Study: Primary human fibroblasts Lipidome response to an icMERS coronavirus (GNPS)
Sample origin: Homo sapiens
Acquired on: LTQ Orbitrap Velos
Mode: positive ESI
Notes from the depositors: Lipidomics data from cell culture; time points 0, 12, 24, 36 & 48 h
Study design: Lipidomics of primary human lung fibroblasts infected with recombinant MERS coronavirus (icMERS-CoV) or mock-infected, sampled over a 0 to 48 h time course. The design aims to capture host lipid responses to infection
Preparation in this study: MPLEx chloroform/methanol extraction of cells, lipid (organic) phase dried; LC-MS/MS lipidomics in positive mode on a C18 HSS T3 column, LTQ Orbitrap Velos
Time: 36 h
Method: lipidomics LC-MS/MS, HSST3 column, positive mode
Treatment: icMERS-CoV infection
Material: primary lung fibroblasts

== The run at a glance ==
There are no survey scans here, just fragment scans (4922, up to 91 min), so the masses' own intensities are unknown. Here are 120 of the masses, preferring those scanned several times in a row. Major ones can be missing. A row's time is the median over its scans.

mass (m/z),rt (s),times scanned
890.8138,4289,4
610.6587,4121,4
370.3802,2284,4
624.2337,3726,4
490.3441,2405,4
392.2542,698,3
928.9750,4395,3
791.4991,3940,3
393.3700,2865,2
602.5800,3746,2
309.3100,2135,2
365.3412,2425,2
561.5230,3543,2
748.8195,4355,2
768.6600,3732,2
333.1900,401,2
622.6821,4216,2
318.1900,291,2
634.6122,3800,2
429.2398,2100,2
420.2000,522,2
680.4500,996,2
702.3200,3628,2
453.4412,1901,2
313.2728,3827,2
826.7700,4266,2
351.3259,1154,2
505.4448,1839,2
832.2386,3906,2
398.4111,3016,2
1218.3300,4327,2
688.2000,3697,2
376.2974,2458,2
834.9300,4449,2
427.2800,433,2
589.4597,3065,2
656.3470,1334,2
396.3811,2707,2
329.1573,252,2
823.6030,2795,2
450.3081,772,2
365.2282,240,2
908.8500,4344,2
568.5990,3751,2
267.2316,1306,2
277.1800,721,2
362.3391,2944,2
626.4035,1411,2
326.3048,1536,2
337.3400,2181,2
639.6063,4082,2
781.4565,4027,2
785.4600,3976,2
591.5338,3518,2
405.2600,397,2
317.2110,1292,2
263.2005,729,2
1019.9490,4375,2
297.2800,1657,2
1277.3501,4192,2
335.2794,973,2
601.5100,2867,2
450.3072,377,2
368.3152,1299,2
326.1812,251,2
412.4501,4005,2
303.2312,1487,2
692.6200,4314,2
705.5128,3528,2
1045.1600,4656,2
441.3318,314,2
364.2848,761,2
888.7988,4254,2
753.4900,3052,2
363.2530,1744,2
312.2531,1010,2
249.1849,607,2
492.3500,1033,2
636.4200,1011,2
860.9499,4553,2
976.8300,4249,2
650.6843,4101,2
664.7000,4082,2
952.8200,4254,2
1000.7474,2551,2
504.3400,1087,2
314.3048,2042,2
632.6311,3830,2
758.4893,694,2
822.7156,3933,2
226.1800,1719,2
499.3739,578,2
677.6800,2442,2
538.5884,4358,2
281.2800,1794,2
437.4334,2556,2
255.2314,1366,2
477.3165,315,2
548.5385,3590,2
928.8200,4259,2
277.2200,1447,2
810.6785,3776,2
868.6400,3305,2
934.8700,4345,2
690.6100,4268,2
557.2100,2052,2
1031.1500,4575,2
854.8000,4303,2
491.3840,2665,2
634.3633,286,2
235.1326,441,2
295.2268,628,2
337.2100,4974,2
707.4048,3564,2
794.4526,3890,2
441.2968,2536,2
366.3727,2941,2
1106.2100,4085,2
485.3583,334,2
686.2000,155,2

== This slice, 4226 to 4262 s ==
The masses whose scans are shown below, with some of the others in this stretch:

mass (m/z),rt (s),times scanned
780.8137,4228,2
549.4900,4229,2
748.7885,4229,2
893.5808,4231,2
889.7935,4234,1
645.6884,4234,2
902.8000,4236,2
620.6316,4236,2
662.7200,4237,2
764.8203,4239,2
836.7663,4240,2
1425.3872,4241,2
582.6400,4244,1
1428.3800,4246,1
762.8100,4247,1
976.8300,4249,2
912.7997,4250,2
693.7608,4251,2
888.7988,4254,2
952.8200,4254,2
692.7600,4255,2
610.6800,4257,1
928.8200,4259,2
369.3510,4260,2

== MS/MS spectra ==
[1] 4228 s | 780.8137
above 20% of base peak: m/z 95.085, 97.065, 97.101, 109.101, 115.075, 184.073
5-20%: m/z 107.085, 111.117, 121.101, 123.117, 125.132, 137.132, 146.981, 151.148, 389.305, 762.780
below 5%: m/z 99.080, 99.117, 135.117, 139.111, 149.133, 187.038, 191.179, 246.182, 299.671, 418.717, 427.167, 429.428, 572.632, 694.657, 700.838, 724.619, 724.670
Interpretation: Low-mass fragments fit 151.148 C11H19+, 137.132 C10H17+, 125.132 C9H17+, 123.117 C9H15+, 121.101 C9H13+, 111.117 C8H15+, 109.101 C8H13+, 107.085 C8H11+, 97.101 C7H13+, 95.085 C7H11+.

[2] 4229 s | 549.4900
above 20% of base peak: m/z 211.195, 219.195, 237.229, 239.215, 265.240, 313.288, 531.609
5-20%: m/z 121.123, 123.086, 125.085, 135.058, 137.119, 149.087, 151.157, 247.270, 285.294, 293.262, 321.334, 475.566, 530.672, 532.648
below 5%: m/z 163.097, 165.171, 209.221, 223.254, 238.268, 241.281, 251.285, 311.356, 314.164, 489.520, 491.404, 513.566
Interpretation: Composition C35H65O4+; not identified further. A better scan would help confirm this.

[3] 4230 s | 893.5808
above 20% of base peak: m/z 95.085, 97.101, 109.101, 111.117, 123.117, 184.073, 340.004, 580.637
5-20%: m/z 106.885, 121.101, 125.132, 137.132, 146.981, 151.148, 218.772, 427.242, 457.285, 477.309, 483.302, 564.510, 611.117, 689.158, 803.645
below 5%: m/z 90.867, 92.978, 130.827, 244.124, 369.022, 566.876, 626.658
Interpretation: Low-mass fragments fit 151.148 C11H19+, 125.132 C9H17+, 123.117 C9H15+, 121.101 C9H13+, 111.117 C8H15+, 109.101 C8H13+, 97.101 C7H13+, 95.085 C7H11+.

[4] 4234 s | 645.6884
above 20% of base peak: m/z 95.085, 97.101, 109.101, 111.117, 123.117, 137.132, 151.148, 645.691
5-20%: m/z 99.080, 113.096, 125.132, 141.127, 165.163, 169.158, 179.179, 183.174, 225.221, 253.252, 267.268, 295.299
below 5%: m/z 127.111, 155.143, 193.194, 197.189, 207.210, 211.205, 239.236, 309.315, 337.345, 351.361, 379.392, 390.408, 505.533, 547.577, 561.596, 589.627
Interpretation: Tentative formulas, best first: C45H89O+ 0.43. Low-mass fragments fit 165.163 C12H21+, 151.148 C11H19+, 137.132 C10H17+, 125.132 C9H17+, 123.117 C9H15+, 111.117 C8H15+, 109.101 C8H13+, 97.101 C7H13+, 95.085 C7H11+.

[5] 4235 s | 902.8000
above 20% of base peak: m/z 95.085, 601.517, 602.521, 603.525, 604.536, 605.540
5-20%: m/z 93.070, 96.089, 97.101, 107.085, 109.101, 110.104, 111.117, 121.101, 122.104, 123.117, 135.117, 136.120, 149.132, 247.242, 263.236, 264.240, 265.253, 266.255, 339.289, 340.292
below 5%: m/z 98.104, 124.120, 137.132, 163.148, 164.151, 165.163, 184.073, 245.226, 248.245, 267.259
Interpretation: Low-mass fragments fit 149.132 C11H17+, 135.117 C10H15+, 123.117 C9H15+, 121.101 C9H13+, 111.117 C8H15+, 109.101 C8H13+, 107.085 C8H11+, 97.101 C7H13+, 95.085 C7H11+, 93.070 C7H9+.

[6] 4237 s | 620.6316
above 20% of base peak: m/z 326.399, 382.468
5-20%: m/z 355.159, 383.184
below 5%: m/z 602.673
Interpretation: Composition C41H82NO2+; not identified further. A better scan would help confirm this. Some main peaks are unassigned, so the spectrum may be mixed.

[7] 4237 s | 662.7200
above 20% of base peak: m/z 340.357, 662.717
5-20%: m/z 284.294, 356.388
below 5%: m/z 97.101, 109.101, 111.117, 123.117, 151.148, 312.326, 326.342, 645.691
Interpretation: Best ion formula, uncertain: C45H92NO+.
Chance of each structure for C45H91NO [M+H]+: 17% CCCCCCCCCCCCCCCCCCCCCCCNC(=O)CCCCCCCCCCCCCCCCCCCCC (in silico) | 83% not listed
Assigned peaks: 662.717 = C45H92NO+ (precursor) | 645.691 = C45H89O+ | 356.388 = C23H50NO+ | 340.357 = C22H46NO+ | 312.326 = C20H42NO+ | 284.294 = C18H38NO+ | 111.117 = C8H15+ | 97.101 = C7H13+

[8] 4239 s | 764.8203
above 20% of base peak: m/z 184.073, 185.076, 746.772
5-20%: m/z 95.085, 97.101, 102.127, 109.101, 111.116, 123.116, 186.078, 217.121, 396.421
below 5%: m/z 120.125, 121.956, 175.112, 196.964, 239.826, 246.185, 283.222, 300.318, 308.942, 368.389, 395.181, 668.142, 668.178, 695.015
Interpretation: Low-mass fragments fit 123.116 C9H15+, 111.116 C8H15+, 109.101 C8H13+, 102.127 C6H16N+, 97.101 C7H13+, 95.085 C7H11+.

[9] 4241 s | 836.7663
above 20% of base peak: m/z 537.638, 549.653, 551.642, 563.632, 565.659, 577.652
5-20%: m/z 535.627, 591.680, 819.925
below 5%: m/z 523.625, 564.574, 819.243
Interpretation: Best ion formula, uncertain: C52H102NO6+.

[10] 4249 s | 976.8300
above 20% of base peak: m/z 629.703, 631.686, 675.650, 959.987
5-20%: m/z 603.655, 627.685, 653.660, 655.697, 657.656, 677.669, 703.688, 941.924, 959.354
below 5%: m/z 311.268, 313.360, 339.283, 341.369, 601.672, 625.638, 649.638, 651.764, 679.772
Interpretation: Best ion formula, uncertain: C63H110NO6+.

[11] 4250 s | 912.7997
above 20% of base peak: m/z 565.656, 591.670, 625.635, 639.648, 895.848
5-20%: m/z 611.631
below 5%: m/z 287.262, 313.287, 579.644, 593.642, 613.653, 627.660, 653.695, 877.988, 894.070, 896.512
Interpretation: Best ion formula, uncertain: C58H106NO6+.

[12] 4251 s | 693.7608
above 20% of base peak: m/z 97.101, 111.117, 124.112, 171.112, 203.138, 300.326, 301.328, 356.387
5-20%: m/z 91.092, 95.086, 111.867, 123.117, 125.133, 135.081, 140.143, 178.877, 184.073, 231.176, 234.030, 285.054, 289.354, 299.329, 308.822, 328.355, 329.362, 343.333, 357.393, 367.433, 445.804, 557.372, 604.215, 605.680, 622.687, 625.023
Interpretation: Low-mass fragments fit 140.143 C9H18N+, 135.081 C9H11O+, 125.133 C9H17+, 124.112 C8H14N+, 123.117 C9H15+, 111.117 C8H15+, 97.101 C7H13+, 95.086 C7H11+.

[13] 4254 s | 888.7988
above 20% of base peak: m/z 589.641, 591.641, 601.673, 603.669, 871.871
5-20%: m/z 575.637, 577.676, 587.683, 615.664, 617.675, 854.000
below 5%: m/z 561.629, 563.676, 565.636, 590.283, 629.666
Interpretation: Best ion formula, uncertain: C56H106NO6+.

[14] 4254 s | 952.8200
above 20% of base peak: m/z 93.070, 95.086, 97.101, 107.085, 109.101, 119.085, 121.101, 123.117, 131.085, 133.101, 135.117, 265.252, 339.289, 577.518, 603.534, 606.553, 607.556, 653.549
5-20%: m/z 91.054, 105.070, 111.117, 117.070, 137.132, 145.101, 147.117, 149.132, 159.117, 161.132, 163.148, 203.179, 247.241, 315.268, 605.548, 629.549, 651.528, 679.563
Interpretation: Low-mass fragments fit 163.148 C12H19+, 161.132 C12H17+, 159.117 C12H15+, 149.132 C11H17+, 147.117 C11H15+, 145.101 C11H13+, 137.132 C10H17+, 135.117 C10H15+, 133.101 C10H13+, 131.085 C10H11+, 123.117 C9H15+, 121.101 C9H13+, 119.085 C9H11+, 117.070 C9H9+, 111.117 C8H15+, 109.101 C8H13+, 107.085 C8H11+, 105.070 C8H9+, 97.101 C7H13+, 95.086 C7H11+, 93.070 C7H9+, 91.054 C7H7+.

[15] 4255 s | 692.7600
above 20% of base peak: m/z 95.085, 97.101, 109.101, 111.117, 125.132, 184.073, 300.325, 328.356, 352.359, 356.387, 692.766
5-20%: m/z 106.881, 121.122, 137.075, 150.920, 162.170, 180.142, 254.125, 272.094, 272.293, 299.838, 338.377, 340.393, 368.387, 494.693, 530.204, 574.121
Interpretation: Reads as inorganic or metal-containing ion. A better scan would help confirm this.

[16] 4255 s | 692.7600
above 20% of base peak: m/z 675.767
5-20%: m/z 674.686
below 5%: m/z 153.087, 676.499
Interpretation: Reads as inorganic or metal-containing ion. A better scan would help confirm this.

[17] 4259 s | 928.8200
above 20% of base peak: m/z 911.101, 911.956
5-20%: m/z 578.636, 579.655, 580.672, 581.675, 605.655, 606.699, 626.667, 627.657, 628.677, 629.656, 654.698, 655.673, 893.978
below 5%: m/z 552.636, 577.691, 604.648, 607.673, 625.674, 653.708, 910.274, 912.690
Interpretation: Best ion formula, uncertain: C59H108NO6+. The selected precursor is its M+2 isotope peak.

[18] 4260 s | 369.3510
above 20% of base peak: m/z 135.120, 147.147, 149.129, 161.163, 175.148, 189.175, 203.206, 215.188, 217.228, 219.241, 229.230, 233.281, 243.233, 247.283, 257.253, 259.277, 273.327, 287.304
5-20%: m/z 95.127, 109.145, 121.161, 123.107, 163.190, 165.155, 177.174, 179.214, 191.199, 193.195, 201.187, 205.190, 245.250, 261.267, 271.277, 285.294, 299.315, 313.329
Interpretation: Composition C27H45+; not identified further. A better scan would help confirm this. Some main peaks are unassigned, so the spectrum may be mixed.

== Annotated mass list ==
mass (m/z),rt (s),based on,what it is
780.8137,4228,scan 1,unknown
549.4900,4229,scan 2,probably C35H65O4+
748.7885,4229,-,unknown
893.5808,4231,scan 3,unknown
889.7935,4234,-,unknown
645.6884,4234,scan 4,unknown
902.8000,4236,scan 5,unknown
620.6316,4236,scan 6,probably C41H82NO2+ (the spectrum may be mixed)
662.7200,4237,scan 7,tentatively C45H92NO+
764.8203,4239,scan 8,unknown
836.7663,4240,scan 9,tentatively C52H102NO6+
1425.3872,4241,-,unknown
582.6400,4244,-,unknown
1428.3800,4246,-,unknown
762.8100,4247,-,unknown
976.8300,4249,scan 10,tentatively C63H110NO6+
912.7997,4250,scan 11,tentatively C58H106NO6+
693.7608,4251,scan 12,unknown
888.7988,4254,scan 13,tentatively C56H106NO6+
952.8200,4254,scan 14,unknown
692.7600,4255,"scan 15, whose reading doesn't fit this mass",unknown
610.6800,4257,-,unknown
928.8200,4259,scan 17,perhaps an isotope peak of C59H108NO6+
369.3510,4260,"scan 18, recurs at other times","probably C27H45+ (the spectrum may be mixed) (perhaps background, or a peak's tail)"